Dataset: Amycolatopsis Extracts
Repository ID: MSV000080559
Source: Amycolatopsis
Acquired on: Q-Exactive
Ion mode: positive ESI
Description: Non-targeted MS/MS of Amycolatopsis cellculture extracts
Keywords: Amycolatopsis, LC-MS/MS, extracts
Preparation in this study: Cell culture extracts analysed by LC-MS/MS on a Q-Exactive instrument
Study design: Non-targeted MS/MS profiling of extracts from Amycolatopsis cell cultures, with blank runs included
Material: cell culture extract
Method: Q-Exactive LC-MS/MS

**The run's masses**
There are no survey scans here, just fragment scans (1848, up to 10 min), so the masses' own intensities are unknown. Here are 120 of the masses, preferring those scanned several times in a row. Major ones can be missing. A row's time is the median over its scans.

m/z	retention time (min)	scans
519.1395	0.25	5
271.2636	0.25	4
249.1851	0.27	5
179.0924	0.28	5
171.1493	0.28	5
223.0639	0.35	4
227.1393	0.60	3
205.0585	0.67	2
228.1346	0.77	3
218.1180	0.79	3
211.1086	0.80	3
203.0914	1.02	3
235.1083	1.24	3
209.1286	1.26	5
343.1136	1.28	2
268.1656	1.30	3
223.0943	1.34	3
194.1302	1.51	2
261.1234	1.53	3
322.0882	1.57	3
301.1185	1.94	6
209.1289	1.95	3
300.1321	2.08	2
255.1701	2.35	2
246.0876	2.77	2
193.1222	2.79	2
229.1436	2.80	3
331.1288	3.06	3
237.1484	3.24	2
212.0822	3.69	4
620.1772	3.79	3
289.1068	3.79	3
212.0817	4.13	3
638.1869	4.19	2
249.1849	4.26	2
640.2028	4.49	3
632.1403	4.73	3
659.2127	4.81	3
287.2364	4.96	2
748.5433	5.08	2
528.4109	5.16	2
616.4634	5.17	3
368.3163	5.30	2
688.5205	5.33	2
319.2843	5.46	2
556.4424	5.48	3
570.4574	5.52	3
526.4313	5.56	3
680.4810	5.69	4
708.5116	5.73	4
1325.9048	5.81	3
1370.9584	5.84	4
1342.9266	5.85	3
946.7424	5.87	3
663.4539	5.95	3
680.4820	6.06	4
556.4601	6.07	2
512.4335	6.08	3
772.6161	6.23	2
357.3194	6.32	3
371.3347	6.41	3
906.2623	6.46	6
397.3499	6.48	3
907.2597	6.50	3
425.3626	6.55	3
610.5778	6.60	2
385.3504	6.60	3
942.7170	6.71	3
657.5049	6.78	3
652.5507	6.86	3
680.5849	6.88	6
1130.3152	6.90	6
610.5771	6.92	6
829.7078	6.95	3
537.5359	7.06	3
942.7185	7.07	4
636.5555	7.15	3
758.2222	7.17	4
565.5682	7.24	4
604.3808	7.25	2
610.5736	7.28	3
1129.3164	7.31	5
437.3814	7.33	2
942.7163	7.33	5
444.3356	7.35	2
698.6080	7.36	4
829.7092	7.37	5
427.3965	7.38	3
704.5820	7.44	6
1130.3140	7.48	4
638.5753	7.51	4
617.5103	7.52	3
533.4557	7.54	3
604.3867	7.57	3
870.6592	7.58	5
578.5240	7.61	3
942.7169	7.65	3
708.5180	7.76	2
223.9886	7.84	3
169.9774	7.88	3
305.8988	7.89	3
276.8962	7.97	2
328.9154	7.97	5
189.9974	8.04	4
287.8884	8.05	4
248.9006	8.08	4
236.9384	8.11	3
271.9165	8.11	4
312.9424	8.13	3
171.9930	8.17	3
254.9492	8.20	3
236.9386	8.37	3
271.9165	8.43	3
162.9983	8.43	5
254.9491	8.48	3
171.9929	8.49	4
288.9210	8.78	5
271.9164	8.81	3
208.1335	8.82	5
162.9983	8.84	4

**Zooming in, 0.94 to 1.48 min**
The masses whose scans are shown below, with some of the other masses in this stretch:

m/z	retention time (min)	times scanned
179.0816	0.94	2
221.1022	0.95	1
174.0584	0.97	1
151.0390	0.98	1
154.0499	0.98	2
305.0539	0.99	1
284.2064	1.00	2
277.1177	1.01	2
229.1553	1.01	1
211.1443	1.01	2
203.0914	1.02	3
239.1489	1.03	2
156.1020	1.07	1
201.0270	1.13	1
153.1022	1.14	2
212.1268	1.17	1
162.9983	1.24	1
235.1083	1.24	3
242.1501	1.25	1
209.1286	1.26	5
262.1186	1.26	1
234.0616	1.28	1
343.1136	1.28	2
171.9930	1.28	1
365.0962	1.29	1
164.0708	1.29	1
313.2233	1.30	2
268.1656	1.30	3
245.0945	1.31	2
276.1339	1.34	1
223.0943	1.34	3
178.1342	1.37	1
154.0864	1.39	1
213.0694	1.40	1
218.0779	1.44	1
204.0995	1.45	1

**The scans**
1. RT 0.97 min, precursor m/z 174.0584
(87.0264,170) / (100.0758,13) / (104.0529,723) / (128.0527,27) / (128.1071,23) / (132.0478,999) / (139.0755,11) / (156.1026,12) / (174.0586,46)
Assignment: Ion formula C7H12NO2S+; adduct and structure open.
Annotated peaks:
  m/z 174.0586 C7H12NO2S+ precursor
  m/z 132.0478 C5H10NOS+ (loss of C2H2O)
  m/z 104.0529 C4H10NS+ (loss of C3H2O2)
  m/z 87.0264 C4H7S+ (loss of C3H5NO2)

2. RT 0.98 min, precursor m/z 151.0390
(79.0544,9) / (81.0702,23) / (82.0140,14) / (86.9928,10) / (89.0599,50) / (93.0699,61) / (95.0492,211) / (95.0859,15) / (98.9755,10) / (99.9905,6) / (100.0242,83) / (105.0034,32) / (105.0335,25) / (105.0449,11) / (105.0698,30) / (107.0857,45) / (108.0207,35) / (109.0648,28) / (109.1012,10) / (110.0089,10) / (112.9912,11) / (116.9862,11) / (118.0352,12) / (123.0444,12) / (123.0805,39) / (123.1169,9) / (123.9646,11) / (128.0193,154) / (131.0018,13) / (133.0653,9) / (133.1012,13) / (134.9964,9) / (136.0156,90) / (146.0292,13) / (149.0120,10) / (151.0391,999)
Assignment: Tentative composition C8H7O3+.

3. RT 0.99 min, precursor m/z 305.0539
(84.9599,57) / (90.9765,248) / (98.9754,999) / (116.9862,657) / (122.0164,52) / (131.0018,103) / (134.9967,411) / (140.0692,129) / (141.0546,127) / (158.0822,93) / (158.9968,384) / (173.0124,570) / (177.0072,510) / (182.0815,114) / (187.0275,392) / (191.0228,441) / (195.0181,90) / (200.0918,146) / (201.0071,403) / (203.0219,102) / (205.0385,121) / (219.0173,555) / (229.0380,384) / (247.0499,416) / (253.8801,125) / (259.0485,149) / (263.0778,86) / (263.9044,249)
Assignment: Losses from the precursor: CH2O2 to 259.0485, C5H8O4 to 173.0124, C6H10O4 to 158.9968. Fragments with one fitting formula: 158.0822 C7H12NO3+. Formula: undetermined. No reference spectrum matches.

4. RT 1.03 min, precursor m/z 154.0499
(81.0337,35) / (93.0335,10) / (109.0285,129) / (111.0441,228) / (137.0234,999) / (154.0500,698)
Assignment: Ion formula C7H8NO3+; adduct and structure open. Likely class: Benzene and substituted derivatives.
Annotated peaks:
  m/z 154.0500 C7H8NO3+ precursor
  m/z 137.0234 C7H5O3+ (loss of NH3)
  m/z 111.0441 C6H7O2+ (loss of HNCO)
  m/z 109.0285 C6H5O2+ (loss of CH3NO)

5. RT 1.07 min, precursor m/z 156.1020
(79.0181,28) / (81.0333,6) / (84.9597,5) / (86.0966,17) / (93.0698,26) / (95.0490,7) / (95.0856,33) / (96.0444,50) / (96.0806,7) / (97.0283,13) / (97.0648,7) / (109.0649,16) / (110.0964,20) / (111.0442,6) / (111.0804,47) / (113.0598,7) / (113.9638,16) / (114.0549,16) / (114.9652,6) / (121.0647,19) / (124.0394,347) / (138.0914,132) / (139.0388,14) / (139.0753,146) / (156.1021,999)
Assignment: C8H14NO2+; most likely C8H13NO2 as [M+H]+. No structure assigned.
Annotated peaks:
  m/z 156.1021 C8H14NO2+ precursor
  m/z 139.0753 C8H11O2+ (loss of NH3)
  m/z 138.0914 C8H12NO+ (loss of H2O)
  m/z 121.0647 C8H9O+ (loss of H2O + NH3)
  m/z 114.0549 C5H8NO2+ (loss of C3H6)
  m/z 111.0804 C7H11O+ (loss of CH3NO)
  m/z 110.0964 C7H12N+ (loss of CH2O2)
  m/z 109.0649 C7H9O+ (loss of CH5NO)
  m/z 96.0444 C5H6NO+ (loss of C3H8O)
  m/z 95.0856 C7H11+ (loss of CH3NO2)
  m/z 93.0698 C7H9+ (loss of CH5NO2)
  m/z 86.0966 C5H12N+ (loss of C3H2O2)
  m/z 79.0181 C5H3O+

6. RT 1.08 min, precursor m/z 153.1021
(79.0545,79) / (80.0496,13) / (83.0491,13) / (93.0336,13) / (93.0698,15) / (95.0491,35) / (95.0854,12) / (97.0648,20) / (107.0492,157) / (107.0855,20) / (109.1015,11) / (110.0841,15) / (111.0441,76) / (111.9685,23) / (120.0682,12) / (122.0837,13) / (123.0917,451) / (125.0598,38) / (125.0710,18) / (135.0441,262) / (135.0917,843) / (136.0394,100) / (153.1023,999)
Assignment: Ion formula C8H13N2O+; adduct and structure open.
Annotated peaks:
  m/z 153.1023 C8H13N2O+ precursor
  m/z 135.0917 C8H11N2+ (loss of H2O)
  m/z 123.0917 C7H11N2+ (loss of CH2O)
  m/z 107.0492 C7H7O+ (loss of CH6N2)
  m/z 95.0491 C6H7O+ (loss of C2H6N2)
  m/z 79.0545 C6H7+ (loss of C2H6N2O)
Structure candidates for C8H12N2O [M+H]+, most likely first:
  2-(3,6-dimethylpyrazin-2-yl)ethanol, Cc1cnc(C)c(CCO)n1 (12%)
  Cc1cnc(CCO)c(C)n1 (in silico) (4%)
  none of these (84%)

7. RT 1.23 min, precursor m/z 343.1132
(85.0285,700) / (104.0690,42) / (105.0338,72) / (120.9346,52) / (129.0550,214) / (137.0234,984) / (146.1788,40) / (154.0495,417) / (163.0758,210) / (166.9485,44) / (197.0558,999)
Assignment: Ion formula C14H19N2O8+; adduct and structure open.
Annotated peaks:
  m/z 197.0558 C8H9N2O4+
  m/z 163.0758 C10H11O2+
  m/z 154.0495 C7H8NO3+
  m/z 137.0234 C7H5O3+
  m/z 129.0550 C6H9O3+
  m/z 105.0338 C7H5O+
  m/z 85.0285 C4H5O2+

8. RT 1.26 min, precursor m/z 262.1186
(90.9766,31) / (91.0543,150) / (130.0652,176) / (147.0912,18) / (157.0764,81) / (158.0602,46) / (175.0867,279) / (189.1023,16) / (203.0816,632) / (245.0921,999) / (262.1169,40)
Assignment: Ion formula C13H16N3O3+; adduct and structure open.
Annotated peaks:
  m/z 262.1169 C13H16N3O3+ precursor
  m/z 245.0921 C13H13N2O3+ (loss of NH3)
  m/z 203.0816 C11H11N2O2+ (loss of C2H5NO)
  m/z 175.0867 C10H11N2O+ (loss of C3H5NO2)
  m/z 158.0602 C10H8NO+
  m/z 157.0764 C10H9N2+
  m/z 130.0652 C9H8N+
  m/z 91.0543 C7H7+

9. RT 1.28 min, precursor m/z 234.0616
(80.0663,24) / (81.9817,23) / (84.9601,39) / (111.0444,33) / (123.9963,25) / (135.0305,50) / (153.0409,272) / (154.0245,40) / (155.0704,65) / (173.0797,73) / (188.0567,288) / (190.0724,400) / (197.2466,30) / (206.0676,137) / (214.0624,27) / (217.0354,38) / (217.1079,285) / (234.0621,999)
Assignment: Tentative composition C9H8N5O3+.
Annotated peaks:
  m/z 234.0621 C9H8N5O3+ precursor
  m/z 217.0354 C9H5N4O3+ (loss of NH3)
  m/z 206.0676 C8H8N5O2+ (loss of CO)
  m/z 190.0724 C8H8N5O+ (loss of CO2)
  m/z 188.0567 C8H6N5O+ (loss of CH2O2)
  m/z 154.0245 C5H4N3O3+ (loss of C4H4N2)
  m/z 153.0409 C5H5N4O2+ (loss of C4H3NO)
  m/z 135.0305 C5H3N4O+ (loss of C4H5NO2)
  m/z 111.0444 C6H7O2+

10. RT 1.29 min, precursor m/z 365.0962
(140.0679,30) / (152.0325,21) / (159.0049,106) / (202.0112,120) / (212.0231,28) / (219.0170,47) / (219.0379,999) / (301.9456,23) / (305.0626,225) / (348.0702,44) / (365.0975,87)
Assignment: C14H18N2NaO8+; most likely C14H18N2O8 as [M+Na]+. No structure assigned. Another ion of the same compound would help confirm this.
Annotated peaks:
  m/z 365.0975 C14H18N2NaO8+ precursor
  m/z 348.0702 C14H15NNaO8+ (loss of NH3)
  m/z 305.0626 C13H14NaO7+ (loss of CH4N2O)
  m/z 219.0379 C8H8N2NaO4+
  m/z 202.0112 C8H5NNaO4+
  m/z 159.0049 C7H4NaO3+

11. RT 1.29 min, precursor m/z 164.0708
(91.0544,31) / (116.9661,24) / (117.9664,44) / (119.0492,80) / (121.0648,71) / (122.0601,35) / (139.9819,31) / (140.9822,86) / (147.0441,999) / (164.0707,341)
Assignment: Ion formula C9H10NO2+; adduct and structure open.
Annotated peaks:
  m/z 164.0707 C9H10NO2+ precursor
  m/z 147.0441 C9H7O2+ (loss of NH3)
  m/z 121.0648 C8H9O+ (loss of HNCO)
  m/z 119.0492 C8H7O+ (loss of CH3NO)

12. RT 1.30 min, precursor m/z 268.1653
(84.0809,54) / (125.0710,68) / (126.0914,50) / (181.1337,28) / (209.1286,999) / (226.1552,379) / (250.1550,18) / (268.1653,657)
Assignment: Ion formula C13H22N3O3+; adduct and structure open. Likely class: Carboxylic acids and derivatives.
Annotated peaks:
  m/z 268.1653 C13H22N3O3+ precursor
  m/z 226.1552 C11H20N3O2+ (loss of C2H2O)
  m/z 209.1286 C11H17N2O2+ (loss of C2H5NO)
  m/z 126.0914 C7H12NO+
  m/z 125.0710 C6H9N2O+
  m/z 84.0809 C5H10N+

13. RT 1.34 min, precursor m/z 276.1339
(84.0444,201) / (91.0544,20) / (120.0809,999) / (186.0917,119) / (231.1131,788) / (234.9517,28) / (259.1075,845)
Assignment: Ion formula C14H18N3O3+; adduct and structure open. Likely class: Carboxylic acids and derivatives.
Annotated peaks:
  m/z 259.1075 C14H15N2O3+ (loss of NH3)
  m/z 231.1131 C13H15N2O2+ (loss of CH3NO)
  m/z 186.0917 C12H12NO+ (loss of C2H6N2O2)
  m/z 120.0809 C8H10N+
  m/z 84.0444 C4H6NO+

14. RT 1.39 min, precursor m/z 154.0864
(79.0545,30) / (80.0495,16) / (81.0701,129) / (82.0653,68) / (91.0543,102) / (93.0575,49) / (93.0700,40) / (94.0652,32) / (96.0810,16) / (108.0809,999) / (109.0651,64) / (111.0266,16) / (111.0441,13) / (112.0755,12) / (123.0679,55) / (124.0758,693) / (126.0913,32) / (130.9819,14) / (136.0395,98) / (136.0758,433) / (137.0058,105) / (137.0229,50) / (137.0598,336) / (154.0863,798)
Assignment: Ion formula C8H12NO2+; adduct and structure open.
Annotated peaks:
  m/z 154.0863 C8H12NO2+ precursor
  m/z 137.0598 C8H9O2+ (loss of NH3)
  m/z 136.0758 C8H10NO+ (loss of H2O)
  m/z 124.0758 C7H10NO+ (loss of CH2O)
  m/z 109.0651 C7H9O+ (loss of CH3NO)
  m/z 108.0809 C7H10N+ (loss of CH2O2)
  m/z 93.0700 C7H9+ (loss of CH3NO2)
  m/z 91.0543 C7H7+ (loss of CH5NO2)
  m/z 82.0653 C5H8N+ (loss of C3H4O2)
  m/z 81.0701 C6H9+ (loss of C2H3NO2)

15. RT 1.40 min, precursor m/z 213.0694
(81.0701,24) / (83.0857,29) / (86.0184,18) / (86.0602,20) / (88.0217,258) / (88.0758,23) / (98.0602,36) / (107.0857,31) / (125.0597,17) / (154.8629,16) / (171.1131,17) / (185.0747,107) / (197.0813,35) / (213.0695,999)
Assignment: Tentative composition C9H13N2O2S+.
Annotated peaks:
  m/z 213.0695 C9H13N2O2S+ precursor
  m/z 185.0747 C8H13N2OS+ (loss of CO)
  m/z 125.0597 C7H9O2+ (loss of C2H4N2S)
  m/z 107.0857 C8H11+
  m/z 98.0602 C5H8NO+
  m/z 88.0758 C4H10NO+
  m/z 88.0217 C3H6NS+
  m/z 86.0602 C4H8NO+
  m/z 83.0857 C6H11+
  m/z 81.0701 C6H9+
Structure candidates for C9H12N2O2S [M+H]+, most likely first:
  5-thia-1,7-diazatricyclo[7.3.0.03,7]dodecane-2,8-dione, O=C1C2CSCN2C(=O)C2CCCN12 (24%)
  4-thia-1,7-diazatricyclo[7.3.0.03,7]dodecane-2,8-dione, O=C1C2SCCN2C(=O)C2CCCN12 (5%)
  none of these (71%)

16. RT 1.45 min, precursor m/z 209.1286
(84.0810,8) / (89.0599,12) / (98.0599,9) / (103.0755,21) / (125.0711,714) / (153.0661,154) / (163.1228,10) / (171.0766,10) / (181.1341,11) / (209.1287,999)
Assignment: Ion formula C11H17N2O2+; adduct and structure open.
Annotated peaks:
  m/z 209.1287 C11H17N2O2+ precursor
  m/z 153.0661 C7H9N2O2+ (loss of C4H8)
  m/z 125.0711 C6H9N2O+ (loss of C5H8O)

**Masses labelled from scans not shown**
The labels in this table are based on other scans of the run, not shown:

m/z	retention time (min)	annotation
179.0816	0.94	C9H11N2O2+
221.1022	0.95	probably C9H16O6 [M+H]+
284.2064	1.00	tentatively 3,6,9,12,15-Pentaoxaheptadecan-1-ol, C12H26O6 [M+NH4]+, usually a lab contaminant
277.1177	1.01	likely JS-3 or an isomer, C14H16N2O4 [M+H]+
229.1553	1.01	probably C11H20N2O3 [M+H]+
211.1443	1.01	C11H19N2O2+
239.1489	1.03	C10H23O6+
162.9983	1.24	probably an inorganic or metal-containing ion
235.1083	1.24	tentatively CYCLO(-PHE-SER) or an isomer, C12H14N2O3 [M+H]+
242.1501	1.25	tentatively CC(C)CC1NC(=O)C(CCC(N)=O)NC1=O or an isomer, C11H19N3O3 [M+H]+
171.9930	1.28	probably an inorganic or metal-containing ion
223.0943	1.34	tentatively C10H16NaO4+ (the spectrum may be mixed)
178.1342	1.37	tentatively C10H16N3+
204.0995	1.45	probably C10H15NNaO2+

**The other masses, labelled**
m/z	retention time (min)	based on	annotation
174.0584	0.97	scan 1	C7H12NO2S+
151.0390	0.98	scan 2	tentatively C8H7O3+
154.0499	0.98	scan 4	C7H8NO3+
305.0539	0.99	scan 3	unknown
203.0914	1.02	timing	probably [M+H-H2O]+ of the molecule that gives 221.1022 (C9H16O6)
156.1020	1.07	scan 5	probably C8H13NO2 [M+H]+
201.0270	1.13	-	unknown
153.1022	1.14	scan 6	C8H13N2O+
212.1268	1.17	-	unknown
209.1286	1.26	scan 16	C11H17N2O2+
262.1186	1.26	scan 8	C13H16N3O3+
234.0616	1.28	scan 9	tentatively C9H8N5O3+
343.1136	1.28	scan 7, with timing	probably [M+H]+ of the molecule that gives 365.0962 (C14H18N2O8)
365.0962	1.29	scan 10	probably C14H18N2O8 [M+Na]+
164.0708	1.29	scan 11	C9H10NO2+
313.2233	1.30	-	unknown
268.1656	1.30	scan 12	C13H22N3O3+
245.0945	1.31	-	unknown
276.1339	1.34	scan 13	C14H18N3O3+
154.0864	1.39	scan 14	C8H12NO2+
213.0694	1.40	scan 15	tentatively C9H13N2O2S+
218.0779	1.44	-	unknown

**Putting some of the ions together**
- At 0.95 min, 2 masses probably come from one molecule, C9H16O6: 221.1022 [M+H]+ and 203.0914 [M+H-H2O]+.
- At 1.29 min, 2 masses probably come from one molecule, C14H18N2O8: 365.0962 [M+Na]+ and 343.1136 [M+H]+.